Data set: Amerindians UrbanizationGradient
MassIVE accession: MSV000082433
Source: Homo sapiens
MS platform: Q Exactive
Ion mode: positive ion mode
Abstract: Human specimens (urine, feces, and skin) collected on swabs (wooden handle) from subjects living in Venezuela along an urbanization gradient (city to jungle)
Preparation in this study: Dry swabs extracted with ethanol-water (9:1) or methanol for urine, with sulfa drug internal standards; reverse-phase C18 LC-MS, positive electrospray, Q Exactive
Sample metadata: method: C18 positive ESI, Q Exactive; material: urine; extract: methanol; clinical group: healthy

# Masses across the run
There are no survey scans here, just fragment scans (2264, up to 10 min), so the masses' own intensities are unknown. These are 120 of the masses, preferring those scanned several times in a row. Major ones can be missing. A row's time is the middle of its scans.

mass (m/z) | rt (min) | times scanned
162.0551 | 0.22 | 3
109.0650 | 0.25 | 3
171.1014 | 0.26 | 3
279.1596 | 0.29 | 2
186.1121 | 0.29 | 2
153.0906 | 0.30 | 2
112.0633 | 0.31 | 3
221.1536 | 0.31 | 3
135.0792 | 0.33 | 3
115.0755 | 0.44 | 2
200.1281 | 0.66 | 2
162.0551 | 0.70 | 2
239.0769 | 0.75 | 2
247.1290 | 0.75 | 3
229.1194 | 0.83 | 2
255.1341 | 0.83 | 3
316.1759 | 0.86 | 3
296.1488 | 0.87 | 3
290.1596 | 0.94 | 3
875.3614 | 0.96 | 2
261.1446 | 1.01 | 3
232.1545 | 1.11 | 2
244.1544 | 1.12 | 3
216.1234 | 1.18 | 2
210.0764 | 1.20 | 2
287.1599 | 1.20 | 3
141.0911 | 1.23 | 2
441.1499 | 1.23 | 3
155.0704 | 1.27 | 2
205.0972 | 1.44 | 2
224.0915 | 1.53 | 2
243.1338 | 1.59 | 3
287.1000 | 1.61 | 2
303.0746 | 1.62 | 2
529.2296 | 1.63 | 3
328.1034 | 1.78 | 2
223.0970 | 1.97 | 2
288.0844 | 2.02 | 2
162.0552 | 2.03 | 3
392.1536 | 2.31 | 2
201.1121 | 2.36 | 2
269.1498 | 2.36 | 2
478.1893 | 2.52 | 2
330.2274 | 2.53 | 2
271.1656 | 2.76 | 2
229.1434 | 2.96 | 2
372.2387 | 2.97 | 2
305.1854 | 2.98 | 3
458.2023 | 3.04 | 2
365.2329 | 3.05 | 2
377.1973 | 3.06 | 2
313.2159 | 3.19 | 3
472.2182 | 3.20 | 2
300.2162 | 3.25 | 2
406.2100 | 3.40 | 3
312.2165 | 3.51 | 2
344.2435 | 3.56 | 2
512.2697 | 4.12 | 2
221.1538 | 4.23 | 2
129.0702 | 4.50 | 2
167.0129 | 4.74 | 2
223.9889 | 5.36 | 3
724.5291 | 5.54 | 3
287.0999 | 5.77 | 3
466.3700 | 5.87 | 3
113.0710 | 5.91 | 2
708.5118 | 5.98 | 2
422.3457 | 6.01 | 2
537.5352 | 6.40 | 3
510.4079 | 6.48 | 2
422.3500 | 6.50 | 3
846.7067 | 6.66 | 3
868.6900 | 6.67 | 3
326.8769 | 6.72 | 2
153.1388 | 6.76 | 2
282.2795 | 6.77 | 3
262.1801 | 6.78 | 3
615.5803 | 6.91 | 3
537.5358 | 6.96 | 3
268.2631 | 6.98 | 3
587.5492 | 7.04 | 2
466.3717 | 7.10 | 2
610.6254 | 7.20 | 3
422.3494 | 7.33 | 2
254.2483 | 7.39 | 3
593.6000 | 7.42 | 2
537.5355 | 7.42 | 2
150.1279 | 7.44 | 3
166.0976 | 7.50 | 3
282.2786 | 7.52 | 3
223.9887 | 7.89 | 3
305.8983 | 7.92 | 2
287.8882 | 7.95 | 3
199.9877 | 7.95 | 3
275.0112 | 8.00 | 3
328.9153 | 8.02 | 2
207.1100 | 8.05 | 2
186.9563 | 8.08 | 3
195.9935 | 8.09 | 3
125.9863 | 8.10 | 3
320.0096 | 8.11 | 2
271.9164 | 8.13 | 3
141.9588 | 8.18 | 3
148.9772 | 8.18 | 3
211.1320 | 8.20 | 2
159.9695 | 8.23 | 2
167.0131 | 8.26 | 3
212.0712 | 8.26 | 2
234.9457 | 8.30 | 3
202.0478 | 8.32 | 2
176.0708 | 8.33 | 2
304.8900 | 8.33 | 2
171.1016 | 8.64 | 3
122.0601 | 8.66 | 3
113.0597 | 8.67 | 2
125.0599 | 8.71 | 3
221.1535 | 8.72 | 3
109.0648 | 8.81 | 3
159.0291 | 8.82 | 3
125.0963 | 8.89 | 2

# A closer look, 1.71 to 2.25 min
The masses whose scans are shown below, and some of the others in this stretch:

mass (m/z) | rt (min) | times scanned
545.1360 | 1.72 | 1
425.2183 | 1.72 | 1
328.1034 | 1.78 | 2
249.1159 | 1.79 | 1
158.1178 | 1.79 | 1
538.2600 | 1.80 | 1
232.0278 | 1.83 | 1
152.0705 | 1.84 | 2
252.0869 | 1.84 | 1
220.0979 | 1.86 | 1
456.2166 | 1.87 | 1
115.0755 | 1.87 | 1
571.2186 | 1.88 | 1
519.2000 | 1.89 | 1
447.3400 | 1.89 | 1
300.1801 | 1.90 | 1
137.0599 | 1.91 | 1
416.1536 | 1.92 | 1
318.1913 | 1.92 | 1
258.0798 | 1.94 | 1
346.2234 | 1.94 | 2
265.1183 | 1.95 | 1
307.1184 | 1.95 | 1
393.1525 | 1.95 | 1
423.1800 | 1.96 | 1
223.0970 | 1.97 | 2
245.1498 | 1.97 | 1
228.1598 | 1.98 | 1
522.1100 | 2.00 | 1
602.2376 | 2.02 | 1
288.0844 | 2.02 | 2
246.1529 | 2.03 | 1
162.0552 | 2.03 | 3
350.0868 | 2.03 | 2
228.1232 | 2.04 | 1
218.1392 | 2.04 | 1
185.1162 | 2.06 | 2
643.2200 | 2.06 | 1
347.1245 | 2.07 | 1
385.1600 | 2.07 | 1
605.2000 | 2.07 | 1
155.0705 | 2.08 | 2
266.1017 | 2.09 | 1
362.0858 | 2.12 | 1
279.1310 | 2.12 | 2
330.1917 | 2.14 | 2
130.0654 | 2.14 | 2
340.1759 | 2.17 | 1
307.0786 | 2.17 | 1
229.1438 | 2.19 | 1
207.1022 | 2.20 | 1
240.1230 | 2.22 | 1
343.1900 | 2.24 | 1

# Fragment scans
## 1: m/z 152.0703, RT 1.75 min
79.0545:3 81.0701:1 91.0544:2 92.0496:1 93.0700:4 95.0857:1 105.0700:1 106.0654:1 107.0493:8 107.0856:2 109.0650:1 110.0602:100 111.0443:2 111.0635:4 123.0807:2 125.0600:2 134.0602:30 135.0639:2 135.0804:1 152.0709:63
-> The ion is C8H10NO2+. Estimated probability 1.00.
Fragment ions: m/z 152.0709 C8H10NO2+ (precursor); m/z 134.0602 C8H8NO+ loss of H2O; m/z 110.0602 C6H8NO+ loss of C2H2O; m/z 107.0493 C7H7O+ loss of CH3NO

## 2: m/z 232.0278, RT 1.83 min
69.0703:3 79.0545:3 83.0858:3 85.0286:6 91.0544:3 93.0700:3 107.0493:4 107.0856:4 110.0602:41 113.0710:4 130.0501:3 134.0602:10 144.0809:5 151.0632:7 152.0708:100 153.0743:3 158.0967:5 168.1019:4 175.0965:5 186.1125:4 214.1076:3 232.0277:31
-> Likely formula C8H9NO5S ([M+H]+, ion C8H10NO5S+). Estimated probability 0.98.
Fragment ions: m/z 232.0277 C8H10NO5S+ (precursor); m/z 152.0708 C8H10NO2+ loss of SO3; m/z 134.0602 C8H8NO+ loss of H2O4S; m/z 110.0602 C6H8NO+; m/z 85.0286 C4H5O2+
Structure candidates for C8H9NO5S [M+H]+, most likely first: Paracetamol sulfate, CC(=O)Nc1ccc(OS(=O)(=O)O)cc1 0.28; CC(=O)c1cc(N)ccc1OS(=O)(=O)O (in silico) 0.05; other 0.67

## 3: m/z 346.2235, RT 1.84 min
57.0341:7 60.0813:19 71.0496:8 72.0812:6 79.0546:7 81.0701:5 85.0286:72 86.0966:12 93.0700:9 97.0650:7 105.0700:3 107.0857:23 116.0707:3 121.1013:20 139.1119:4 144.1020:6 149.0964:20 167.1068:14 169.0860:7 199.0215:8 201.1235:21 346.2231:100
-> acylcarnitine; CAR 10:1;O2; C17H31NO6; [M+H]+.
Fragment ions: m/z 346.2231 C17H32NO6+ (precursor); m/z 169.0860 C9H13O3+; m/z 167.1068 C10H15O2+; m/z 149.0964 C10H13O+; m/z 144.1020 C7H14NO2+; m/z 139.1119 C9H15O+; m/z 121.1013 C9H13+; m/z 116.0707 C5H10NO2+; m/z 107.0857 C8H11+; m/z 105.0700 C8H9+; m/z 97.0650 C6H9O+; m/z 93.0700 C7H9+; m/z 86.0966 C5H12N+; m/z 85.0286 C4H5O2+; m/z 81.0701 C6H9+; m/z 79.0546 C6H7+; m/z 72.0812 C4H10N+; m/z 71.0496 C4H7O+; m/z 60.0813 C3H10N+; m/z 57.0341 C3H5O+

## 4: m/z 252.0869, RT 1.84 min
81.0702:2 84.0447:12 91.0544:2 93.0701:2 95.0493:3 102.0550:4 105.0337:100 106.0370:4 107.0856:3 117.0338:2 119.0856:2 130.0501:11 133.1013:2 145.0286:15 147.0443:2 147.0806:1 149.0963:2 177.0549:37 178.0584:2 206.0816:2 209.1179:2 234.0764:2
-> Likely formula C12H13NO5 ([M+H]+, ion C12H14NO5+). Estimated probability 0.94.
Fragment ions: m/z 177.0549 C10H9O3+ loss of C2H5NO2; m/z 145.0286 C9H5O2+; m/z 130.0501 C5H8NO3+; m/z 105.0337 C7H5O+; m/z 102.0550 C4H8NO2+; m/z 84.0447 C4H6NO+
Structure candidates for C12H13NO5 [M+H]+, most likely first: N-feruloylglycine, COc1cc(C=CC(=O)NCC(=O)O)ccc1O 0.40; COc1cc(C=CC(=O)O)ccc1OC(=O)CN (in silico) 0.04; other 0.56

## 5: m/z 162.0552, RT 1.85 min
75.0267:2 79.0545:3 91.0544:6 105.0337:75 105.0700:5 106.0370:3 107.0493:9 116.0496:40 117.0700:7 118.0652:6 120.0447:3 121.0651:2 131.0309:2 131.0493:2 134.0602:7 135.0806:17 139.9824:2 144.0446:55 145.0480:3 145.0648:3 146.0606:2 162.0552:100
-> The ion is C9H8NO2+. Estimated probability 0.99.
Fragment ions: m/z 162.0552 C9H8NO2+ (precursor); m/z 144.0446 C9H6NO+ loss of H2O; m/z 134.0602 C8H8NO+ loss of CO; m/z 120.0447 C7H6NO+ loss of C2H2O; m/z 118.0652 C8H8N+ loss of CO2; m/z 116.0496 C8H6N+ loss of CH2O2; m/z 107.0493 C7H7O+ loss of C2HNO; m/z 105.0337 C7H5O+ loss of C2H3NO; m/z 91.0544 C7H7+ loss of C2HNO2; m/z 79.0545 C6H7+ loss of C3HNO2
Structure candidates, most likely first: 2-phenyloxazol-5(4H)-one, O=C1CN=C(c2ccccc2)O1 as [M+H]+ 0.13; Hippuric acid, O=C(O)CNC(=O)c1ccccc1 as [M+H-H2O]+ 0.05; other 0.82

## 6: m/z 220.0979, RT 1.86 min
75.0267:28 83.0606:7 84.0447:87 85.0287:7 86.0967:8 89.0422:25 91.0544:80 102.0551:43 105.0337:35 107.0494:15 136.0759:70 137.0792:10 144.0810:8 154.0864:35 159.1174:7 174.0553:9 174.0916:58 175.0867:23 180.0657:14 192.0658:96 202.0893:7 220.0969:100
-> Tentative composition C12H14NO3+. A better scan would help confirm this. Estimated probability 0.89.
Fragment ions: m/z 220.0969 C12H14NO3+ (precursor); m/z 192.0658 C10H10NO3+ loss of C2H4; m/z 180.0657 C9H10NO3+ loss of C3H4; m/z 174.0916 C11H12NO+ loss of CH2O2; m/z 174.0553 C10H8NO2+ loss of C2H6O; m/z 154.0864 C8H12NO2+ loss of C4H2O; m/z 144.0810 C10H10N+ loss of C2H4O3; m/z 136.0759 C8H10NO+ loss of C4H4O2; m/z 107.0494 C7H7O+; m/z 105.0337 C7H5O+; m/z 102.0551 C4H8NO2+; m/z 91.0544 C7H7+; m/z 85.0287 C4H5O2+; m/z 84.0447 C4H6NO+

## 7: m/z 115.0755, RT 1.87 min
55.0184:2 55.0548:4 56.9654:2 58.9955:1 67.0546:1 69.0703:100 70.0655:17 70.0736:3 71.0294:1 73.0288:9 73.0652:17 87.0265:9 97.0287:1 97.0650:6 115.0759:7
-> Level 2: Gamma-Caprolactone | C6H10O2 | [M+H]+ | CCC1CCC(=O)O1.
Fragment ions: m/z 115.0759 C6H11O2+ (precursor); m/z 97.0650 C6H9O+ loss of H2O; m/z 73.0652 C4H9O+ loss of C2H2O; m/z 69.0703 C5H9+ loss of CH2O2; m/z 67.0546 C5H7+ loss of CH4O2; m/z 55.0548 C4H7+ loss of C2H4O2

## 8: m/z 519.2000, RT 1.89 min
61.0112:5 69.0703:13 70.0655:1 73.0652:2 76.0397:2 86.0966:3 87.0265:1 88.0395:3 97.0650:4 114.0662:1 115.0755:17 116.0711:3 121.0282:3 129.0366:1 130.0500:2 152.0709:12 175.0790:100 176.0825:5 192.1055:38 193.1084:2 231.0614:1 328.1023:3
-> Fragments with one fitting formula: 152.0709 C8H10NO2+, 69.0703 C5H9+. No formula scored well. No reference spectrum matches.

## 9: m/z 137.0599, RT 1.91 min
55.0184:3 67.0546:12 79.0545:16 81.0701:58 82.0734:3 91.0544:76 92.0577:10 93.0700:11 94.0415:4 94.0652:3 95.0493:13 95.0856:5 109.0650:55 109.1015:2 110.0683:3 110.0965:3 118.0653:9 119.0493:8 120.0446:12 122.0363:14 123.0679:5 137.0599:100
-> The ion is C8H9O2+. May be an in-source fragment. Estimated probability 1.00.
Fragment ions: m/z 137.0599 C8H9O2+ (precursor); m/z 122.0363 C7H6O2+•; m/z 119.0493 C8H7O+ loss of H2O; m/z 109.0650 C7H9O+ loss of CO; m/z 95.0493 C6H7O+ loss of C2H2O; m/z 93.0700 C7H9+ loss of CO2; m/z 91.0544 C7H7+ loss of CH2O2; m/z 81.0701 C6H9+ loss of C2O2; m/z 79.0545 C6H7+ loss of C2H2O2; m/z 67.0546 C5H7+ loss of C3H2O2

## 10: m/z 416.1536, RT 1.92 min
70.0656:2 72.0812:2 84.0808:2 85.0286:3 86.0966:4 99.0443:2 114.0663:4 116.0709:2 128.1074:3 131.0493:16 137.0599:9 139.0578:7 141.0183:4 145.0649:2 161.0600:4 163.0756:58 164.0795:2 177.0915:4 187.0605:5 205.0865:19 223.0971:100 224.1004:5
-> Likely formula C18H22O10 ([M+NH4]+, ion C18H26NO10+). Estimated probability 0.98. Likely class: Organooxygen compounds.
Fragment ions: m/z 223.0971 C12H15O4+; m/z 205.0865 C12H13O3+; m/z 187.0605 C8H11O5+; m/z 163.0756 C10H11O2+; m/z 137.0599 C8H9O2+; m/z 131.0493 C9H7O+
Structure candidates for C18H22O10 [M+NH4]+, most likely first: COc1cc(CC2CCC(=O)O2)ccc1OC1OC(C(=O)O)C(O)C(O)C1O 0.25; COc1ccc(CC2CCC(=O)O2)cc1OC1OC(C(=O)O)C(O)C(O)C1O 0.07; other 0.68

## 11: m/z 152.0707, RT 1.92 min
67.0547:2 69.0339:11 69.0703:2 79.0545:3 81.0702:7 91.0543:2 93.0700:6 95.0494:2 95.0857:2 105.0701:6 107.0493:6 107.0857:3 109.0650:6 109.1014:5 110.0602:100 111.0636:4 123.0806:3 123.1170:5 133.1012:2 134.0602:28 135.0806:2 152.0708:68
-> The ion is C8H10NO2+. Estimated probability 1.00.
Fragment ions: m/z 152.0708 C8H10NO2+ (precursor); m/z 134.0602 C8H8NO+ loss of H2O; m/z 110.0602 C6H8NO+ loss of C2H2O; m/z 109.0650 C7H9O+ loss of HNCO; m/z 107.0493 C7H7O+ loss of CH3NO; m/z 93.0700 C7H9+ loss of CHNO2; m/z 81.0702 C6H9+ loss of C2HNO2; m/z 69.0339 C4H5O+ loss of C4H5NO

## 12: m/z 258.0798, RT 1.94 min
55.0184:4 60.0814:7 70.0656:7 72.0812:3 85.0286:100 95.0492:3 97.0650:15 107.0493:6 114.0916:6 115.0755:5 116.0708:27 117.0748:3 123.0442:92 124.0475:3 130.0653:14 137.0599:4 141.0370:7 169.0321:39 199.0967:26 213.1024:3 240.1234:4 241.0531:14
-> Likely formula C11H15NO4S ([M+H]+, ion C11H16NO4S+). Estimated probability 0.78.
Fragment ions: m/z 241.0531 C11H13O4S+ loss of NH3; m/z 199.0967 C10H15O4+ loss of CHNS; m/z 169.0321 C8H9O2S+ loss of C3H7NO2; m/z 141.0370 C7H9OS+; m/z 137.0599 C8H9O2+; m/z 130.0653 C9H8N+; m/z 123.0442 C7H7O2+; m/z 116.0708 C5H10NO2+; m/z 115.0755 C6H11O2+; m/z 114.0916 C6H12NO+; m/z 107.0493 C7H7O+; m/z 97.0650 C6H9O+; m/z 85.0286 C4H5O2+; m/z 70.0656 C4H8N+; m/z 60.0814 C3H10N+

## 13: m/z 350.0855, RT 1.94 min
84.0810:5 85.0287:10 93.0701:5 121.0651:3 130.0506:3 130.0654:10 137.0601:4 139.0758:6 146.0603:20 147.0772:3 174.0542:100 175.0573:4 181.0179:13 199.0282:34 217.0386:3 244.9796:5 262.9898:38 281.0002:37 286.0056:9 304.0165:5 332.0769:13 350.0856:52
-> Likely formula C16H15NO8 ([M+H]+, ion C16H16NO8+). Estimated probability 0.95.
Fragment ions: m/z 350.0856 C16H16NO8+ (precursor); m/z 332.0769 C16H14NO7+ loss of H2O; m/z 174.0542 C10H8NO2+; m/z 146.0603 C9H8NO+; m/z 139.0758 C8H11O2+; m/z 130.0654 C9H8N+; m/z 93.0701 C7H9+; m/z 85.0287 C4H5O2+; m/z 84.0810 C5H10N+

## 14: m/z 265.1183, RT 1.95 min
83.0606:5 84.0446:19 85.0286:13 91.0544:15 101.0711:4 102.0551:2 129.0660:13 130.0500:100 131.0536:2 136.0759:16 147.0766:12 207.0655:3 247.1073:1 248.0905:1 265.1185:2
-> [M+H]+ of Phenylacetylglutamine (C13H16N2O4); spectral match. NC(=O)CCC(NC(=O)Cc1ccccc1)C(=O)O. Belongs to Organic acids and derivatives / Carboxylic acids and derivatives.
Fragment ions: m/z 265.1185 C13H17N2O4+ (precursor); m/z 247.1073 C13H15N2O3+ loss of H2O; m/z 147.0766 C5H11N2O3+; m/z 136.0759 C8H10NO+; m/z 130.0500 C5H8NO3+; m/z 129.0660 C5H9N2O2+; m/z 102.0551 C4H8NO2+; m/z 101.0711 C4H9N2O+; m/z 91.0544 C7H7+ benzyl/tropylium; m/z 84.0446 C4H6NO+; m/z 83.0606 C4H7N2+

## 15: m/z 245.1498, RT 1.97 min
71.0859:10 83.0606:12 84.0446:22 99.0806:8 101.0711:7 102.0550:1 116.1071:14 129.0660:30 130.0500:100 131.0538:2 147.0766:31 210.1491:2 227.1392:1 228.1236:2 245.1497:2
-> Level 2: C11H20N2O4 | [M+H]+ | CCCCCC(=O)NC(CCC(N)=O)C(=O)O.
Fragment ions: m/z 245.1497 C11H21N2O4+ (precursor); m/z 228.1236 C11H18NO4+ loss of NH3; m/z 227.1392 C11H19N2O3+ loss of H2O; m/z 147.0766 C5H11N2O3+ loss of C6H10O; m/z 130.0500 C5H8NO3+; m/z 129.0660 C5H9N2O2+; m/z 116.1071 C6H14NO+; m/z 102.0550 C4H8NO2+; m/z 101.0711 C4H9N2O+; m/z 99.0806 C6H11O+; m/z 84.0446 C4H6NO+; m/z 83.0606 C4H7N2+; m/z 71.0859 C5H11+

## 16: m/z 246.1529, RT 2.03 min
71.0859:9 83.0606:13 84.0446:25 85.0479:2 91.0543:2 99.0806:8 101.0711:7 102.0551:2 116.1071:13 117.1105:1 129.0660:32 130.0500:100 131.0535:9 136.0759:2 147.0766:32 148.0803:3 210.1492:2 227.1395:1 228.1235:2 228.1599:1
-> Likely hexanoylglutamine, CCCCCC(=O)NC(CCC(N)=O)C(=O)O or a close isomer (C11H20N2O4, [M+H]+). Estimated probability 0.71. Likely class: Carboxylic acids and derivatives. The selected precursor is its M+1 isotope peak.

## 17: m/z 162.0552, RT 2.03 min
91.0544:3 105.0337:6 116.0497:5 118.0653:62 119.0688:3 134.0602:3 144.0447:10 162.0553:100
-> Putatively Indole-3-carboxylic acid (C9H7NO2, [M+H]+): O=C(O)c1c[nH]c2ccccc12. Class: Organoheterocyclic compounds > Indoles and derivatives.
Fragment ions: m/z 162.0553 C9H8NO2+ (precursor); m/z 144.0447 C9H6NO+ loss of H2O; m/z 134.0602 C8H8NO+ loss of CO; m/z 118.0653 C8H8N+ loss of CO2; m/z 116.0497 C8H6N+ loss of CH2O2; m/z 91.0544 C7H7+ loss of C2HNO2

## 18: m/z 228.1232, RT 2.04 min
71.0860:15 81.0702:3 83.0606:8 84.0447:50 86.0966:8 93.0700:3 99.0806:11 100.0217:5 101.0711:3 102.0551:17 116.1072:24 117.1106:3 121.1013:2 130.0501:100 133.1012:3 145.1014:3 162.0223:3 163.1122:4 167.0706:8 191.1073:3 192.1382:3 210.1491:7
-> Appears at about the same time as scan 15, and the two masses fit one molecule, C11H20N2O4, as [M+H]+ there and [M+H-NH3]+ here. So this ion is probably C11H18NO4+.
Fragment ions: m/z 167.0706 C9H11O3+ loss of C2H7NO; m/z 130.0501 C5H8NO3+ loss of C6H10O; m/z 116.1072 C6H14NO+; m/z 102.0551 C4H8NO2+; m/z 99.0806 C6H11O+; m/z 86.0966 C5H12N+; m/z 84.0447 C4H6NO+; m/z 71.0860 C5H11+

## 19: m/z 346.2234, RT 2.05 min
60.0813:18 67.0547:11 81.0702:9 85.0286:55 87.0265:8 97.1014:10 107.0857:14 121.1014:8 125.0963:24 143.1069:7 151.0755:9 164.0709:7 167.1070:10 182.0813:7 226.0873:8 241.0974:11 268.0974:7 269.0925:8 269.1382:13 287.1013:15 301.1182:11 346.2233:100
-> acylcarnitine; CAR 10:1;O2; C17H31NO6; [M+H]+.
Fragment ions: m/z 346.2233 C17H32NO6+ (precursor); m/z 269.1382 C14H21O5+; m/z 182.0813 C9H12NO3+; m/z 167.1070 C10H15O2+; m/z 164.0709 C9H10NO2+; m/z 151.0755 C9H11O2+; m/z 143.1069 C8H15O2+; m/z 125.0963 C8H13O+; m/z 121.1014 C9H13+; m/z 107.0857 C8H11+; m/z 97.1014 C7H13+; m/z 85.0286 C4H5O2+; m/z 81.0702 C6H9+; m/z 67.0547 C5H7+; m/z 60.0813 C3H10N+

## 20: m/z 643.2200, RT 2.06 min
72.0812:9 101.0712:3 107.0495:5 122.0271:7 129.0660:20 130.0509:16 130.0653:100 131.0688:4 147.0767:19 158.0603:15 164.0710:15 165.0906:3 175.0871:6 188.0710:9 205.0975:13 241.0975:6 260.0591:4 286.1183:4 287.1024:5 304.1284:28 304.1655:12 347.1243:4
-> Tentative composition C24H44KO17+. Another ion of the same compound would help confirm this. Much of the strong signal is not assigned to this ion.

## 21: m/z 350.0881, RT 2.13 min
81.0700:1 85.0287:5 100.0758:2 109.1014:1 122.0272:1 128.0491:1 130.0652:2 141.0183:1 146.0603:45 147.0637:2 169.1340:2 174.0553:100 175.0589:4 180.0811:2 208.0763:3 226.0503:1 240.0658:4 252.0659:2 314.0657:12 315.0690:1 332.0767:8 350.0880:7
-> Likely formula C16H15NO8 ([M+H]+, ion C16H16NO8+). Estimated probability 0.99.
Fragment ions: m/z 350.0880 C16H16NO8+ (precursor); m/z 332.0767 C16H14NO7+ loss of H2O; m/z 314.0657 C16H12NO6+ loss of 2 H2O; m/z 240.0658 C14H10NO3+; m/z 174.0553 C10H8NO2+; m/z 146.0603 C9H8NO+; m/z 85.0287 C4H5O2+

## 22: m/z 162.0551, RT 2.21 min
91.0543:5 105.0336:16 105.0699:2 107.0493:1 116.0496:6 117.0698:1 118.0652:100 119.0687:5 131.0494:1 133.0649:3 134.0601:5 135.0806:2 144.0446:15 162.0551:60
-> Indole-3-carboxylic acid, C9H7NO2, [M+H]+, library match (level 2). SMILES c12ccccc1[nH]cc2C(=O)O. Belongs to Organoheterocyclic compounds > Indoles and derivatives.
Fragment ions: m/z 162.0551 C9H8NO2+ (precursor); m/z 144.0446 C9H6NO+ loss of H2O; m/z 134.0601 C8H8NO+ loss of CO; m/z 118.0652 C8H8N+ loss of CO2; m/z 116.0496 C8H6N+ loss of CH2O2; m/z 91.0543 C7H7+ loss of C2HNO2

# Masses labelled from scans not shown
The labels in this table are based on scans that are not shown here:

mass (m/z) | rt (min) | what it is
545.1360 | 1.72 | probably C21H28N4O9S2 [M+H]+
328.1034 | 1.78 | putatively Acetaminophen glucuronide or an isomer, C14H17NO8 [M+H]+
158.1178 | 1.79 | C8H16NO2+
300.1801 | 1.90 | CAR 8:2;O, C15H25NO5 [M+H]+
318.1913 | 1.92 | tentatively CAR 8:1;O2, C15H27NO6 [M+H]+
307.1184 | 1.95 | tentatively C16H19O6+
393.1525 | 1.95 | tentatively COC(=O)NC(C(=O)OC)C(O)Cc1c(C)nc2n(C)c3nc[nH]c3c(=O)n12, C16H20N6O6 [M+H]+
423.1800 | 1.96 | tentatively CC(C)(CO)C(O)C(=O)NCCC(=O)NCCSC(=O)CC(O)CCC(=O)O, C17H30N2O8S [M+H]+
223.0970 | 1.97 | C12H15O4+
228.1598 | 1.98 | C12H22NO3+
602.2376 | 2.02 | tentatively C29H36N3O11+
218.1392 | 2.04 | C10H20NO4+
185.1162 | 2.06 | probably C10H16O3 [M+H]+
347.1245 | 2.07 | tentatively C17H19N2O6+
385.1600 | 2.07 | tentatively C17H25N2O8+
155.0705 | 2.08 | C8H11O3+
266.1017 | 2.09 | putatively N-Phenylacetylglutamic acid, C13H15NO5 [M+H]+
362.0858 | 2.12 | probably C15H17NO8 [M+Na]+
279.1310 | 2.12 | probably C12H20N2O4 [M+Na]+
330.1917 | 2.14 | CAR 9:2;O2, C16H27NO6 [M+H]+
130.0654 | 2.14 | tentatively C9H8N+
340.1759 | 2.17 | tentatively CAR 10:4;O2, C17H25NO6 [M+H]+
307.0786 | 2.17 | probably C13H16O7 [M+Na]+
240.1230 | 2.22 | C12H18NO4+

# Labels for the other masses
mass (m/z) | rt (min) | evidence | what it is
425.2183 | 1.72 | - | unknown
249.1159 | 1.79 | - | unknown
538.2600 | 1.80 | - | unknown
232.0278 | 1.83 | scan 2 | probably C8H9NO5S [M+H]+
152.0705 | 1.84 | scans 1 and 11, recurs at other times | C8H10NO2+ (perhaps background, or a peak's tail)
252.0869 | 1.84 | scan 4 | probably C12H13NO5 [M+H]+
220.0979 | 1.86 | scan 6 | tentatively C12H14NO3+
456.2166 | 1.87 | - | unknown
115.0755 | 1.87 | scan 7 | putatively Gamma-Caprolactone, C6H10O2 [M+H]+
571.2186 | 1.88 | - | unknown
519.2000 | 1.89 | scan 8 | unknown
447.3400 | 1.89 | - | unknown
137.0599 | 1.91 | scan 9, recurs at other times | C8H9O2+ (perhaps background, or a peak's tail)
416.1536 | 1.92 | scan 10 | probably C18H22O10 [M+NH4]+
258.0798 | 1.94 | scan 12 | probably C11H15NO4S [M+H]+
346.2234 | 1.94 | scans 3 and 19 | CAR 10:1;O2, C17H31NO6 [M+H]+
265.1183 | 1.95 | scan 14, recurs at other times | putatively Phenylacetylglutamine, C13H16N2O4 [M+H]+ (perhaps background, or a peak's tail)
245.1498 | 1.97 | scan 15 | putatively CCCCCC(=O)NC(CCC(N)=O)C(=O)O, C11H20N2O4 [M+H]+
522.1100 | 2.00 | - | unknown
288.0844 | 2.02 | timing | probably [M+Na]+ of the molecule that gives 266.1017 (putatively N-Phenylacetylglutamic acid)
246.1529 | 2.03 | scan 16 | perhaps an isotope peak of C11H21N2O4+
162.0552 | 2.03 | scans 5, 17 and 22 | putatively Indole-3-carboxylic acid, C9H7NO2 [M+H]+
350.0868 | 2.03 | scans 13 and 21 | probably C16H15NO8 [M+H]+
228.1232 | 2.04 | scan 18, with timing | probably [M+H-NH3]+ of the molecule that gives 245.1498 (putatively CCCCCC(=O)NC(CCC(N)=O)C(=O)O)
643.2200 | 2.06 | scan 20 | tentatively C24H44KO17+ (the spectrum may be mixed)
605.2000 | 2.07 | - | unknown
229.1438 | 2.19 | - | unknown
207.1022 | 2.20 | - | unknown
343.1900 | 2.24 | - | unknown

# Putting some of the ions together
- At 1.97 min, 2 masses probably come from one molecule, putatively CCCCCC(=O)NC(CCC(N)=O)C(=O)O (C11H20N2O4): 245.1498 [M+H]+ and 228.1232 [M+H-NH3]+.
- At 2.09 min, 2 masses probably come from one molecule, putatively N-Phenylacetylglutamic acid (C13H15NO5): 266.1017 [M+H]+ and 288.0844 [M+Na]+.